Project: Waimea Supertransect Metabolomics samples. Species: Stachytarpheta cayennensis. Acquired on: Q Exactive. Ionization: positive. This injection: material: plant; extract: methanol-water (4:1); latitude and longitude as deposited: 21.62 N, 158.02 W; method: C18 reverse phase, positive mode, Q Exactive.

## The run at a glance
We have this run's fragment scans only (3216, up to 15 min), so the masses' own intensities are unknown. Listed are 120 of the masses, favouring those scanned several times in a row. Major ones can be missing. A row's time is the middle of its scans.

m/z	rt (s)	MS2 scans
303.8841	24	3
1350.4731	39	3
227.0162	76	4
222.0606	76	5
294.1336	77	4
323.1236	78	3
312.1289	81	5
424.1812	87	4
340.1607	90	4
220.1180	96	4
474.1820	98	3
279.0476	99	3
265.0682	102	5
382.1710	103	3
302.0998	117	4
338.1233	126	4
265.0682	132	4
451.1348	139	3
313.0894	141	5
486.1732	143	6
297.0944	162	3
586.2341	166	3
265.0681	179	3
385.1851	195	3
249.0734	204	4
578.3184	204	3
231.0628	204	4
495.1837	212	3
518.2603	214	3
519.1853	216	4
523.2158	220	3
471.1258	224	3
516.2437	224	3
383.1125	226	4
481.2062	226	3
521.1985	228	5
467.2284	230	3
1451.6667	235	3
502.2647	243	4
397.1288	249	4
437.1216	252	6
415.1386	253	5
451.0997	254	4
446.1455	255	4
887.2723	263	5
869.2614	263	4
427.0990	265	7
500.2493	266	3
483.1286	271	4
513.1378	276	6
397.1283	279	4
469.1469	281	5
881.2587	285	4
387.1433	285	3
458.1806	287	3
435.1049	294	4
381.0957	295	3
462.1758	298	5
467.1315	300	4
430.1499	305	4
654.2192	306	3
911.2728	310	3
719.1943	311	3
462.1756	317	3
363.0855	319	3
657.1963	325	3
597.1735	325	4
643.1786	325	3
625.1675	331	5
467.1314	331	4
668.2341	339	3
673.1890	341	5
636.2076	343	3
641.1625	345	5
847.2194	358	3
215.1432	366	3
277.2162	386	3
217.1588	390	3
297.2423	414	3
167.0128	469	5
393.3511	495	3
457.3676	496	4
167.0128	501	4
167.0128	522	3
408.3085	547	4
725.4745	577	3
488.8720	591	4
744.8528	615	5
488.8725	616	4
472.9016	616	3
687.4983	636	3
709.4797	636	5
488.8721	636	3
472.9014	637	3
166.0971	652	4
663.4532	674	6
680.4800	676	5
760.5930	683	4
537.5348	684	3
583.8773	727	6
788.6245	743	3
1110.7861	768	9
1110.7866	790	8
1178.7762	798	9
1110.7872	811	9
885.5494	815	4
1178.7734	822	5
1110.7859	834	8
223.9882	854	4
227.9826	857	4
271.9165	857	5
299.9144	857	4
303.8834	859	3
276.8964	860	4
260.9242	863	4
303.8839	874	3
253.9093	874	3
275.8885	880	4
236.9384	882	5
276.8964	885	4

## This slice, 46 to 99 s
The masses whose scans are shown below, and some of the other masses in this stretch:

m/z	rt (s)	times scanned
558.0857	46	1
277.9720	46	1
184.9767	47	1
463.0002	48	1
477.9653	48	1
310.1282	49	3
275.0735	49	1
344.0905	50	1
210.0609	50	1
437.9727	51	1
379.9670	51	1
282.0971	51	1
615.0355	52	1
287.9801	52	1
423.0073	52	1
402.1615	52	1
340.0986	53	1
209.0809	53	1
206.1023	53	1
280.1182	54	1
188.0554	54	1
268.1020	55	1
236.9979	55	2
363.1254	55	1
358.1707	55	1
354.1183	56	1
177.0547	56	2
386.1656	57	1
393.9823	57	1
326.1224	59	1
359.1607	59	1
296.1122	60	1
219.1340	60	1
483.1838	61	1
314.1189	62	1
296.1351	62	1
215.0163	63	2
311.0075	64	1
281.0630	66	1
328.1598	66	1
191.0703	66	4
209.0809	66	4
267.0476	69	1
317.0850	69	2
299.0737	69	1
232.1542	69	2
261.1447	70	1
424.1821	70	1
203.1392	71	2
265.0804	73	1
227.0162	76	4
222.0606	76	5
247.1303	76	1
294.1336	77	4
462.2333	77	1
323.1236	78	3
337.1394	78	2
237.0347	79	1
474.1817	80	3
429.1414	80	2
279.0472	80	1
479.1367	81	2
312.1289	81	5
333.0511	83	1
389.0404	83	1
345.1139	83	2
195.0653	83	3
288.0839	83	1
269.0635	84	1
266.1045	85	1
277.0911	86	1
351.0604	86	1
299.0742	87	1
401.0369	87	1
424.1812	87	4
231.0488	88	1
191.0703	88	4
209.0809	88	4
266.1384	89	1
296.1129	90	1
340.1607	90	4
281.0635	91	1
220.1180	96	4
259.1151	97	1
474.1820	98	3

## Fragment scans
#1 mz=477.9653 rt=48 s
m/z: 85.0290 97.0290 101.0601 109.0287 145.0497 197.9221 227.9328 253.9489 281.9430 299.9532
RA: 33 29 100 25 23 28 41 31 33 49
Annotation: Low-mass fragments fit 109.0287 C6H5O2+, 101.0601 C5H9O2+, 97.0290 C5H5O2+, 85.0290 C4H5O2+. No confident formula. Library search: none.

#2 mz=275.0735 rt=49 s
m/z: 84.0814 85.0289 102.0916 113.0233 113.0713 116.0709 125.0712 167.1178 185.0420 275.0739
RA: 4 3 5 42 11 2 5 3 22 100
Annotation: Likely formula C9H16O8 ([M+Na]+, ion C9H16NaO8+).
Assigned peaks: 275.0739: precursor | 185.0420: C6H10NaO5+ | 113.0233: C5H5O3+ | 85.0289: C4H5O2+

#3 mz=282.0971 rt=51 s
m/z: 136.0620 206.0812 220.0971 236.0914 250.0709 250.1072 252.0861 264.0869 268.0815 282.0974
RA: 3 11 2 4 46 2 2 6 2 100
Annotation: Best ion formula, uncertain: C13H16NO6+.
Assigned peaks: 282.0974: precursor | 268.0815: C12H14NO6+ | 264.0869: C13H14NO5+ | 250.0709: C12H12NO5+ | 236.0914: C12H14NO4+ | 206.0812: C11H12NO3+

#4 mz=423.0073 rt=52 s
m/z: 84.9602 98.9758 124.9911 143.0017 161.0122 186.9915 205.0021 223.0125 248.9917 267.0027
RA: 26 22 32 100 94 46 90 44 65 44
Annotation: Reads as metal adduct ion.

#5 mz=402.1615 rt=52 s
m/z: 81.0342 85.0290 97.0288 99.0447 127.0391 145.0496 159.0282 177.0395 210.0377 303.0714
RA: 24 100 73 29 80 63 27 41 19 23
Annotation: Likely formula C14H24O12 ([M+NH4]+, ion C14H28NO12+). Class: Organooxygen compounds.
Assigned peaks: 303.0714: C12H15O9+ | 177.0395: C6H9O6+ | 145.0496: C6H9O4+ | 127.0391: C6H7O3+ | 99.0447: C5H7O2+ | 97.0288: C5H5O2+ | 85.0290: C4H5O2+ | 81.0342: C5H5O+

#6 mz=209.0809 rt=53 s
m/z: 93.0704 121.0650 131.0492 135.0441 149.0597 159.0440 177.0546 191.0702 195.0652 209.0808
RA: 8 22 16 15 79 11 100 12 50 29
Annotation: Composition C11H13O4+; not identified further.
Assigned peaks: 209.0808: precursor | 195.0652: C10H11O4+ | 191.0702: C11H11O3+ | 177.0546: C10H9O3+ | 159.0440: C10H7O2+ | 149.0597: C9H9O2+ | 135.0441: C8H7O2+ | 131.0492: C9H7O+ | 121.0650: C8H9O+ | 93.0704: C7H9+

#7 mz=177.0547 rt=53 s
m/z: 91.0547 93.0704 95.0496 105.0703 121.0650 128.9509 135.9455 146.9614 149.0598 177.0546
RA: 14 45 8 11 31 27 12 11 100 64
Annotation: Best ion formula, uncertain: C10H9O3+.
Assigned peaks: 177.0546: precursor | 149.0598: C9H9O2+ | 121.0650: C8H9O+ | 105.0703: C8H9+ | 95.0496: C6H7O+ | 93.0704: C7H9+ | 91.0547: C7H7+

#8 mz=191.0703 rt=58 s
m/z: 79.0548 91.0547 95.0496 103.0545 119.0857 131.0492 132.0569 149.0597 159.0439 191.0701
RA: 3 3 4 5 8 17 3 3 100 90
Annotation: Composition C11H11O3+; not identified further.
Assigned peaks: 191.0701: precursor | 159.0439: C10H7O2+ | 131.0492: C9H7O+ | 119.0857: C9H11+ | 103.0545: C8H7+ | 95.0496: C6H7O+

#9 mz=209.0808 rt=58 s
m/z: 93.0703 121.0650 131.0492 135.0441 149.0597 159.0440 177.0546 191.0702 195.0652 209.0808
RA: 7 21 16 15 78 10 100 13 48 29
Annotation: Composition C11H13O4+; not identified further.
Assigned peaks: 209.0808: precursor | 195.0652: C10H11O4+ | 191.0702: C11H11O3+ | 177.0546: C10H9O3+ | 159.0440: C10H7O2+ | 149.0597: C9H9O2+ | 135.0441: C8H7O2+ | 131.0492: C9H7O+ | 121.0650: C8H9O+ | 93.0703: C7H9+

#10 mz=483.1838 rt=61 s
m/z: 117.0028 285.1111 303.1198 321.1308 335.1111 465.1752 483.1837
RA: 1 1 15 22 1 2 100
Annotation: Likely formula C21H32O11 ([M+Na]+, ion C21H32NaO11+).
Assigned peaks: 483.1837: precursor | 465.1752: C21H30NaO10+ | 335.1111: C15H20NaO7+ | 321.1308: C15H22NaO6+ | 285.1111: C15H18NaO4+

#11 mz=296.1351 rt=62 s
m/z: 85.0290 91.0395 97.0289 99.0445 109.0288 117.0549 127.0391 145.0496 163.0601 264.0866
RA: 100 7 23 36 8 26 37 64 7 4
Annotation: Likely formula C11H18O8 ([M+NH4]+, ion C11H22NO8+).
Assigned peaks: 163.0601: C6H11O5+ | 145.0496: C6H9O4+ | 127.0391: C6H7O3+ | 117.0549: C5H9O3+ | 109.0288: C6H5O2+ | 99.0445: C5H7O2+ | 97.0289: C5H5O2+ | 91.0395: C3H7O3+ | 85.0290: C4H5O2+

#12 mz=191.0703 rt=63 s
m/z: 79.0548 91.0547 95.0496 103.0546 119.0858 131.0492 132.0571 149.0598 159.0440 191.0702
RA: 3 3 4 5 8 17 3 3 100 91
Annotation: Composition C11H11O3+; not identified further.
Assigned peaks: 191.0702: precursor | 159.0440: C10H7O2+ | 131.0492: C9H7O+ | 119.0858: C9H11+ | 103.0546: C8H7+ | 95.0496: C6H7O+

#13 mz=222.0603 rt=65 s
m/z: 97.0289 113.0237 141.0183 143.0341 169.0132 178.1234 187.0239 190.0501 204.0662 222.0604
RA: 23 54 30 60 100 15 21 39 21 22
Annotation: Likely formula C7H8O7 ([M+NH4]+, ion C7H12NO7+).
Assigned peaks: 222.0604: precursor | 187.0239: C7H7O6+ | 169.0132: C7H5O5+ | 143.0341: C6H7O4+ | 141.0183: C6H5O4+ | 113.0237: C5H5O3+ | 97.0289: C5H5O2+

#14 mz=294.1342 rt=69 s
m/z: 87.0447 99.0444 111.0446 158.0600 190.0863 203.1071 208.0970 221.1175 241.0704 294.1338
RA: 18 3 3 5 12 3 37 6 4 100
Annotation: Composition C15H20NO5+; not identified further.
Assigned peaks: 294.1338: precursor | 221.1175: C13H17O3+ | 208.0970: C11H14NO3+ | 203.1071: C13H15O2+ | 190.0863: C11H12NO2+ | 158.0600: C10H8NO+ | 111.0446: C6H7O2+ | 99.0444: C5H7O2+ | 87.0447: C4H7O2+

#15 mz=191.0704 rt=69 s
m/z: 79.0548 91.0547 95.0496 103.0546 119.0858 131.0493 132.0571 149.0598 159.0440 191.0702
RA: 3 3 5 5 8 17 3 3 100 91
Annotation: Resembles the [M+H-H2O]+ spectrum of Sinapyl alcohol (COc1cc(C=CCO)cc(OC)c1O, m/z 193.0859); the precursor differs by -H2. Ion formula C11H11O3+. The link is tentative.
Assigned peaks: 191.0702: precursor | 159.0440: C10H7O2+ | 149.0598: C9H9O2+ | 131.0493: C9H7O+ | 119.0858: C9H11+ | 103.0546: C8H7+ | 95.0496: C6H7O+ | 91.0547: C7H7+ | 79.0548: C6H7+

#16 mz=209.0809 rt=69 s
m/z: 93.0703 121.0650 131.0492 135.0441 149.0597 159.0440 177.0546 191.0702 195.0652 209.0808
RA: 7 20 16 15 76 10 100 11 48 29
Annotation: Composition C11H13O4+; not identified further. May be an in-source fragment.
Assigned peaks: 209.0808: precursor | 195.0652: C10H11O4+ | 191.0702: C11H11O3+ | 177.0546: C10H9O3+ | 159.0440: C10H7O2+ | 149.0597: C9H9O2+ | 135.0441: C8H7O2+ | 131.0492: C9H7O+ | 121.0650: C8H9O+ | 93.0703: C7H9+

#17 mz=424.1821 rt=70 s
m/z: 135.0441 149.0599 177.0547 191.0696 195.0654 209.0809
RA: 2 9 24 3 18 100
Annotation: Likely formula C17H26O11 ([M+NH4]+, ion C17H30NO11+). Class: Prenol lipids.
Assigned peaks: 209.0809: C11H13O4+ | 195.0654: C10H11O4+ | 177.0547: C10H9O3+ | 149.0599: C9H9O2+
Candidates for C17H26O11 [M+NH4]+, with the chance of each: Ipolamiide, COC(=O)C1=COC(OC2OC(CO)C(O)C(O)C2O)C2C(C)(O)CCC12O (29%) | 5,9-epi-penstemoside, COC(=O)C1=COC(OC2OC(CO)C(O)C(O)C2O)C2C(C)CC(O)C12O (6%) | Shanzhiside methyl ester, COC(=O)C1=COC(OC2OC(CO)C(O)C(O)C2O)C2C1C(O)CC2(C)O (6%) | something else (59%)

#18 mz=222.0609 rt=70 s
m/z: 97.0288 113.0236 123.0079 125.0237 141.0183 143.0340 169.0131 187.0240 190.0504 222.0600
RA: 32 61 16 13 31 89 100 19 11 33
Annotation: Likely formula C7H8O7 ([M+NH4]+, ion C7H12NO7+).
Assigned peaks: 222.0600: precursor | 187.0240: C7H7O6+ | 169.0131: C7H5O5+ | 143.0340: C6H7O4+ | 141.0183: C6H5O4+ | 125.0237: C6H5O3+ | 113.0236: C5H5O3+ | 97.0288: C5H5O2+

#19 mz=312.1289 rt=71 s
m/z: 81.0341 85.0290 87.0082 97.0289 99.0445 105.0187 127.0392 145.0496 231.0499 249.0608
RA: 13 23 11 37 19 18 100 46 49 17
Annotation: Likely formula C11H18O9 ([M+NH4]+, ion C11H22NO9+). Class: Organooxygen compounds.
Assigned peaks: 249.0608: C9H13O8+ | 231.0499: C9H11O7+ | 145.0496: C6H9O4+ | 127.0392: C6H7O3+ | 105.0187: C3H5O4+ | 99.0445: C5H7O2+ | 97.0289: C5H5O2+ | 87.0082: C3H3O3+ | 85.0290: C4H5O2+ | 81.0341: C5H5O+
Candidates for C11H18O9 [M+NH4]+, with the chance of each: CCOC1OC(COC(=O)CC(=O)O)C(O)C(O)C1O (in silico) (19%) | something else (81%)

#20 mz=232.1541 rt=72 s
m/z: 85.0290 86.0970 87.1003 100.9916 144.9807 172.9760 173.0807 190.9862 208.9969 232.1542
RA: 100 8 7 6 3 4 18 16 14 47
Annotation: Level 3: CAR 4:0 | C11H21NO4 | [M+H]+. Branching and the place of the chain on the backbone are not determined.
Assigned peaks: 232.1542: precursor | 173.0807: C8H13O4+ | 86.0970: C5H12N+ | 85.0290: C4H5O2+

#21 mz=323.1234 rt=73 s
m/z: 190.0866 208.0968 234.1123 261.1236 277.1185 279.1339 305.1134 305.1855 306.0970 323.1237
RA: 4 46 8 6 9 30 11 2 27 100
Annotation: Likely formula C15H18N2O6 ([M+H]+, ion C15H19N2O6+). Class: Carboxylic acids and derivatives.
Assigned peaks: 323.1237: precursor | 306.0970: C15H16NO6+ | 305.1134: C15H17N2O5+ | 279.1339: C14H19N2O4+ | 277.1185: C14H17N2O4+ | 261.1236: C14H17N2O3+ | 234.1123: C13H16NO3+ | 208.0968: C11H14NO3+ | 190.0866: C11H12NO2+

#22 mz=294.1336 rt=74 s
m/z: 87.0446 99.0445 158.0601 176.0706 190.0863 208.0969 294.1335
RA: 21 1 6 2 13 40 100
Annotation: Composition C15H20NO5+; not identified further.
Assigned peaks: 294.1335: precursor | 208.0969: C11H14NO3+ | 190.0863: C11H12NO2+ | 158.0601: C10H8NO+ | 87.0446: C4H7O2+

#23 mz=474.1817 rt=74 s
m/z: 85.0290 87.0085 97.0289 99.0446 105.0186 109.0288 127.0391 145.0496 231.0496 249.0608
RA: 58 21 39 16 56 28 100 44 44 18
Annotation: Likely formula C17H28O14 ([M+NH4]+, ion C17H32NO14+). Class: Organooxygen compounds.
Assigned peaks: 249.0608: C9H13O8+ | 231.0496: C9H11O7+ | 145.0496: C6H9O4+ | 127.0391: C6H7O3+ | 109.0288: C6H5O2+ | 105.0186: C3H5O4+ | 99.0446: C5H7O2+ | 97.0289: C5H5O2+ | 87.0085: C3H3O3+ | 85.0290: C4H5O2+

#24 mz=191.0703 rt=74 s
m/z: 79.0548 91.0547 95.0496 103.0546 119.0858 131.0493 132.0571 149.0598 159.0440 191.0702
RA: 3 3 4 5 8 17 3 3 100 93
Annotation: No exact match. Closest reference: Sinapyl alcohol, COc1cc(C=CCO)cc(OC)c1O ([M+H-H2O]+ 193.0859), shifted by -2.0157 (-H2). Ion formula C11H11O3+. The link is tentative.
Assigned peaks: 191.0702: precursor | 159.0440: C10H7O2+ | 149.0598: C9H9O2+ | 131.0493: C9H7O+ | 119.0858: C9H11+ | 103.0546: C8H7+ | 95.0496: C6H7O+ | 91.0547: C7H7+ | 79.0548: C6H7+

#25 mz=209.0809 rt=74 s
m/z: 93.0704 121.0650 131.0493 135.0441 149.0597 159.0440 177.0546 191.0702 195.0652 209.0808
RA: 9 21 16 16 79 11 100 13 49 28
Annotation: Composition C11H13O4+; not identified further. May be an in-source fragment.
Assigned peaks: 209.0808: precursor | 195.0652: C10H11O4+ | 191.0702: C11H11O3+ | 177.0546: C10H9O3+ | 159.0440: C10H7O2+ | 149.0597: C9H9O2+ | 135.0441: C8H7O2+ | 131.0493: C9H7O+ | 121.0650: C8H9O+ | 93.0704: C7H9+

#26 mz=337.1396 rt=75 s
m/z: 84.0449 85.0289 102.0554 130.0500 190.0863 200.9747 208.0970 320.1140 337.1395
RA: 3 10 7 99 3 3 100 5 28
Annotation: Best ion formula, uncertain: C16H21N2O6+. Class: Carboxylic acids and derivatives.
Assigned peaks: 337.1395: precursor | 320.1140: C16H18NO6+ | 208.0970: C11H14NO3+ | 130.0500: C5H8NO3+ | 102.0554: C4H8NO2+ | 85.0289: C4H5O2+

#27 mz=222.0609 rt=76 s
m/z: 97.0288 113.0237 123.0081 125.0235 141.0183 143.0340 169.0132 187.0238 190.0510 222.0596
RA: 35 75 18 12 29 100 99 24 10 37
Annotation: Likely formula C7H8O7 ([M+NH4]+, ion C7H12NO7+).
Assigned peaks: 222.0596: precursor | 187.0238: C7H7O6+ | 169.0132: C7H5O5+ | 143.0340: C6H7O4+ | 141.0183: C6H5O4+ | 125.0235: C6H5O3+ | 113.0237: C5H5O3+ | 97.0288: C5H5O2+

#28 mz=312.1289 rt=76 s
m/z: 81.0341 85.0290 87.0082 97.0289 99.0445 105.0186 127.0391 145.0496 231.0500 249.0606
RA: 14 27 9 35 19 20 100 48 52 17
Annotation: Likely formula C11H18O9 ([M+NH4]+, ion C11H22NO9+). Class: Organooxygen compounds.
Assigned peaks: 249.0606: C9H13O8+ | 231.0500: C9H11O7+ | 145.0496: C6H9O4+ | 127.0391: C6H7O3+ | 105.0186: C3H5O4+ | 99.0445: C5H7O2+ | 97.0289: C5H5O2+ | 87.0082: C3H3O3+ | 85.0290: C4H5O2+ | 81.0341: C5H5O+
Candidates for C11H18O9 [M+NH4]+, with the chance of each: CCOC1OC(COC(=O)CC(=O)O)C(O)C(O)C1O (in silico) (19%) | something else (81%)

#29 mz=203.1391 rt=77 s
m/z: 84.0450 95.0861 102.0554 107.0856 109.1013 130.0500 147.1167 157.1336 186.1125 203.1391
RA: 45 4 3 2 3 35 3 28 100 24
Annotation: Likely formula C9H18N2O3 ([M+H]+, ion C9H19N2O3+). Class: Carboxylic acids and derivatives.
Assigned peaks: 203.1391: precursor | 186.1125: C9H16NO3+ | 157.1336: C8H17N2O+ | 130.0500: C5H8NO3+ | 95.0861: C7H11+ | 84.0450: C4H6NO+

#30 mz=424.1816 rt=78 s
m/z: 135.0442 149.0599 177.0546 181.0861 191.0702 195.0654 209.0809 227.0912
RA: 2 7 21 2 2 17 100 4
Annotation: Likely formula C17H26O11 ([M+NH4]+, ion C17H30NO11+). Class: Prenol lipids.
Assigned peaks: 209.0809: C11H13O4+ | 195.0654: C10H11O4+ | 177.0546: C10H9O3+ | 149.0599: C9H9O2+
Candidates for C17H26O11 [M+NH4]+, with the chance of each: Ipolamiide, COC(=O)C1=COC(OC2OC(CO)C(O)C(O)C2O)C2C(C)(O)CCC12O (29%) | 5,9-epi-penstemoside, COC(=O)C1=COC(OC2OC(CO)C(O)C(O)C2O)C2C(C)CC(O)C12O (6%) | Shanzhiside methyl ester, COC(=O)C1=COC(OC2OC(CO)C(O)C(O)C2O)C2C1C(O)CC2(C)O (6%) | something else (59%)

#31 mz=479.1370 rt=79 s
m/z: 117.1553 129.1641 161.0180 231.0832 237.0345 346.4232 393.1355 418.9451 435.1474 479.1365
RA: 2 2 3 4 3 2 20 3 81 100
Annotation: Comes out with scan 23, and the two masses fit one molecule, C17H28O14, as [M+NH4]+ there and [M+Na]+ here. That would make the ion C17H28NaO14+.
Assigned peaks: 479.1365: precursor | 435.1474: C16H28NaO12+

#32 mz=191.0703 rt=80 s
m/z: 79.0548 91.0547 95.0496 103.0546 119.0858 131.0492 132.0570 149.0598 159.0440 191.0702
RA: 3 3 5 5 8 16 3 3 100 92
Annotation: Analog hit: Sinapyl alcohol | COc1cc(C=CCO)cc(OC)c1O | [M+H-H2O]+ | delta -2.0157 | -H2. That gives C11H11O3+. The scaffold is a hypothesis.
Assigned peaks: 191.0702: precursor | 159.0440: C10H7O2+ | 149.0598: C9H9O2+ | 131.0492: C9H7O+ | 119.0858: C9H11+ | 103.0546: C8H7+ | 95.0496: C6H7O+ | 91.0547: C7H7+ | 79.0548: C6H7+

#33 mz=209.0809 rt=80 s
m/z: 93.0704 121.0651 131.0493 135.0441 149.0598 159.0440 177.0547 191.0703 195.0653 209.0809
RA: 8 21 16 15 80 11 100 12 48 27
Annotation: Composition C11H13O4+; not identified further. May be an in-source fragment.
Assigned peaks: 209.0809: precursor | 195.0653: C10H11O4+ | 191.0703: C11H11O3+ | 177.0547: C10H9O3+ | 159.0440: C10H7O2+ | 149.0598: C9H9O2+ | 135.0441: C8H7O2+ | 131.0493: C9H7O+ | 121.0651: C8H9O+ | 93.0704: C7H9+

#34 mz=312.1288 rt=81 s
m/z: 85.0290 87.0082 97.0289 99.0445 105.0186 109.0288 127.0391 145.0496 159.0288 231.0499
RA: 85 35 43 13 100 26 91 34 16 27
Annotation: Likely formula C11H18O9 ([M+NH4]+, ion C11H22NO9+). Class: Organooxygen compounds.
Assigned peaks: 231.0499: C9H11O7+ | 159.0288: C6H7O5+ | 145.0496: C6H9O4+ | 127.0391: C6H7O3+ | 109.0288: C6H5O2+ | 105.0186: C3H5O4+ | 99.0445: C5H7O2+ | 97.0289: C5H5O2+ | 87.0082: C3H3O3+ | 85.0290: C4H5O2+
Candidates for C11H18O9 [M+NH4]+, with the chance of each: CCOC1OC(COC(=O)CC(=O)O)C(O)C(O)C1O (in silico) (19%) | something else (81%)

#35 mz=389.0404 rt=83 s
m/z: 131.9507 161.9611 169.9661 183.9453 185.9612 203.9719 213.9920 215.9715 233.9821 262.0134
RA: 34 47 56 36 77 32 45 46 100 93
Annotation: Reads as inorganic or metal-containing ion.

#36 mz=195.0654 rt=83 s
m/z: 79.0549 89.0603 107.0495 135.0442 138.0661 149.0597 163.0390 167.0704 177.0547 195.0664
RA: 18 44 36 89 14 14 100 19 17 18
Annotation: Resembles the [M+H-H2O]+ spectrum of Vanylglycol (COc1cc(C(O)CO)ccc1O, m/z 167.0703); the precursor differs by +CO. Ion formula C10H11O4+. The link is tentative.
Assigned peaks: 195.0664: precursor | 177.0547: C10H9O3+ | 167.0704: C9H11O3+ | 163.0390: C9H7O3+ | 149.0597: C9H9O2+ | 135.0442: C8H7O2+ | 107.0495: C7H7O+ | 79.0549: C6H7+

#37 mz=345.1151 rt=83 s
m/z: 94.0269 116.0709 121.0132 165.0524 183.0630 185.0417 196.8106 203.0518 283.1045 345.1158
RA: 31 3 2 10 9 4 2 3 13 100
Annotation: Losses from the precursor: C6H10O5 to 183.0630, C6H12O6 to 165.0524. Low-mass fragments fit 116.0709 C5H10NO2+. No confident formula. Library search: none.

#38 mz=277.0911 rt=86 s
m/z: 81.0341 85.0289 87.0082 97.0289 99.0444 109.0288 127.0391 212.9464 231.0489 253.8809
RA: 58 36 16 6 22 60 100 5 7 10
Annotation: This mass peaks at the same time as that of scan 19, and the two masses fit one molecule, C11H18O9, as [M+NH4]+ there and [M+H-H2O]+ here. That would make the ion C11H17O8+.
Assigned peaks: 127.0391: C6H7O3+ | 109.0288: C6H5O2+ | 99.0444: C5H7O2+ | 97.0289: C5H5O2+ | 87.0082: C3H3O3+ | 85.0289: C4H5O2+ | 81.0341: C5H5O+

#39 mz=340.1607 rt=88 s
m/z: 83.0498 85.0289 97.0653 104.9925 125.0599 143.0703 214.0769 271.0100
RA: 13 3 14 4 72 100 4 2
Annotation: Best ion formula, uncertain: C13H26NO9+. This ion alone may not settle the call.
Assigned peaks: 143.0703: C7H11O3+ | 125.0599: C7H9O2+ | 97.0653: C6H9O+ | 83.0498: C5H7O+

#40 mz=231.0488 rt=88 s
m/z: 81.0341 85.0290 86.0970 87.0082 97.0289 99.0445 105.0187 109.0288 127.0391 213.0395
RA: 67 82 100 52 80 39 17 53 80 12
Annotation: Losses from the precursor: H2O to 213.0395. Low-mass fragments fit 127.0391 C6H7O3+, 109.0288 C6H5O2+, 105.0187 C3H5O4+, 99.0445 C5H7O2+, 97.0289 C5H5O2+, 87.0082 C3H3O3+, 85.0290 C4H5O2+, 81.0341 C5H5O+. No confident formula. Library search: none.

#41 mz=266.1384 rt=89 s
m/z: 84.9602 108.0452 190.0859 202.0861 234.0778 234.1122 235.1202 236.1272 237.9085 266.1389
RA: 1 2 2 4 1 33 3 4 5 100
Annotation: Composition C14H20NO4+; not identified further.
Assigned peaks: 266.1389: precursor | 234.1122: C13H16NO3+ | 202.0861: C12H12NO2+ | 190.0859: C11H12NO2+ | 108.0452: C6H6NO+
Candidates for C14H19NO4 [M+H]+, with the chance of each: COC(=O)C=Cc1ccc(N(CCO)CCO)cc1 (18%) | something else (82%)

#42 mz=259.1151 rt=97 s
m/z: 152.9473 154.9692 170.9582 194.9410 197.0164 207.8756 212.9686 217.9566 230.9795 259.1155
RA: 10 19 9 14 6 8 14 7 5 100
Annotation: Best ion formula, uncertain: C10H20NaO6+. This ion alone may not settle the call.

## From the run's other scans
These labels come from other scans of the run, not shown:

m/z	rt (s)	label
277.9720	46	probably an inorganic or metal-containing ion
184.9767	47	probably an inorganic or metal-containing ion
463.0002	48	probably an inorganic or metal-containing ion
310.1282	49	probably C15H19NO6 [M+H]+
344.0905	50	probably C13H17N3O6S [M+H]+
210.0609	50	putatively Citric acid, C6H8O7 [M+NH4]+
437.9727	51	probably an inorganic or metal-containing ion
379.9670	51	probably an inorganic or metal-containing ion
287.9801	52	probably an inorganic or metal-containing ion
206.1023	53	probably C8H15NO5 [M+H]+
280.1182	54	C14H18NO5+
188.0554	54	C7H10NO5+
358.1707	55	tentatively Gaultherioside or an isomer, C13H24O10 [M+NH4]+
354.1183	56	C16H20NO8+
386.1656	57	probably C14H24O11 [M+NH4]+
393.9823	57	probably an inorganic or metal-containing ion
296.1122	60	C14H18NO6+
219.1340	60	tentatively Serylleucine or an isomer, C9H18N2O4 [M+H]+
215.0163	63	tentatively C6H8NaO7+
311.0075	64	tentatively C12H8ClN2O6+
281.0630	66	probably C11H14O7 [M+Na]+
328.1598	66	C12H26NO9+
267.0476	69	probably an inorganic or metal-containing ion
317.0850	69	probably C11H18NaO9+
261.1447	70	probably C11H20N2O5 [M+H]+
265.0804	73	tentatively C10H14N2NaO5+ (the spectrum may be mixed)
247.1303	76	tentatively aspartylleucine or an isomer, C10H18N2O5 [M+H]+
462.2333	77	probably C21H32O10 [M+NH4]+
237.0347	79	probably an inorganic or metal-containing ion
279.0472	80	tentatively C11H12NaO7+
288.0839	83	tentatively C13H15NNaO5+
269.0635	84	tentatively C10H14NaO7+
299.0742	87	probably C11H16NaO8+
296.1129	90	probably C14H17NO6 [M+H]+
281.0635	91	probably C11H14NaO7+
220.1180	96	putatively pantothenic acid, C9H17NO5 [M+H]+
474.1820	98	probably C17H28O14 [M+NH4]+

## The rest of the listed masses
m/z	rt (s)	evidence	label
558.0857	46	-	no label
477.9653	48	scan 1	no label
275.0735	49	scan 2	probably C9H16O8 [M+Na]+
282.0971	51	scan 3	tentatively C13H16NO6+
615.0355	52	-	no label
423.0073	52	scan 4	probably a metal adduct ion
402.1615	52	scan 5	probably C14H24O12 [M+NH4]+
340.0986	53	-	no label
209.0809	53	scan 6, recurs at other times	C11H13O4+ (perhaps background, or a peak's tail)
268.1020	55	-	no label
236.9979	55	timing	probably [M+2Na-H]+ of the molecule that gives 210.0609 (putatively Citric acid)
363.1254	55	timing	probably [M+Na]+ of the molecule that gives 358.1707 (tentatively Gaultherioside or an isomer)
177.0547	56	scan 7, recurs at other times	tentatively C10H9O3+ (perhaps background, or a peak's tail)
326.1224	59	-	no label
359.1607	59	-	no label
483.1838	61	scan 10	probably C21H32O11 [M+Na]+
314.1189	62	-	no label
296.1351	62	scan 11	probably C11H18O8 [M+NH4]+
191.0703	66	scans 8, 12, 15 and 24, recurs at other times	C11H11O3+ (perhaps background, or a peak's tail)
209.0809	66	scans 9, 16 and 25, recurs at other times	C11H13O4+ (perhaps background, or a peak's tail)
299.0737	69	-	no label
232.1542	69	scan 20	CAR 4:0, C11H21NO4 [M+H]+
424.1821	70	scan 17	probably C17H26O11 [M+NH4]+
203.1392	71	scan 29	probably C9H18N2O3 [M+H]+
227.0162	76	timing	probably [M+Na]+ of the molecule that gives 222.0606 (C7H8O7)
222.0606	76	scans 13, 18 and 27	probably C7H8O7 [M+NH4]+
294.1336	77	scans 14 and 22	C15H20NO5+
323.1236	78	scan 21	probably C15H18N2O6 [M+H]+
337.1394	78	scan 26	tentatively C16H21N2O6+
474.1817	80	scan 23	probably C17H28O14 [M+NH4]+
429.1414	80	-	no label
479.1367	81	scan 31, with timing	probably [M+Na]+ of the molecule that gives 474.1817 (C17H28O14)
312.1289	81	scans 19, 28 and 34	probably C11H18O9 [M+NH4]+
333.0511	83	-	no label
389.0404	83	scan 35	probably an inorganic or metal-containing ion
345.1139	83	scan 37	no label
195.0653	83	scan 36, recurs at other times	C10H11O4+ (perhaps background, or a peak's tail)
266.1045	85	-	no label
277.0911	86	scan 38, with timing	probably [M+H-H2O]+ of the molecule that gives 312.1289 (C11H18O9)
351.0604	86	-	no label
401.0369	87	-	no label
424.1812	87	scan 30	probably C17H26O11 [M+NH4]+
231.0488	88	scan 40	no label
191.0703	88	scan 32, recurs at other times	C11H11O3+ (perhaps background, or a peak's tail)
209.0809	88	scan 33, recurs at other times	C11H13O4+ (perhaps background, or a peak's tail)
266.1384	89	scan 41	C14H20NO4+
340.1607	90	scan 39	tentatively C13H26NO9+
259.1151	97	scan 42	tentatively C10H20NaO6+

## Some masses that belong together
- At 50 s, 2 masses probably come from one molecule, putatively Citric acid (C6H8O7): 210.0609 [M+NH4]+ and 236.9979 [M+2Na-H]+.
- At 55 s, 2 masses probably come from one molecule, tentatively Gaultherioside or an isomer (C13H24O10): 358.1707 [M+NH4]+ and 363.1254 [M+Na]+.
- At 76 s, 2 masses probably come from one molecule, C7H8O7: 222.0606 [M+NH4]+ and 227.0162 [M+Na]+.
- At 80 s, 2 masses probably come from one molecule, C17H28O14: 474.1817 [M+NH4]+ and 479.1367 [M+Na]+.
- At 81 s, 2 masses probably come from one molecule, C11H18O9: 312.1289 [M+NH4]+ and 277.0911 [M+H-H2O]+.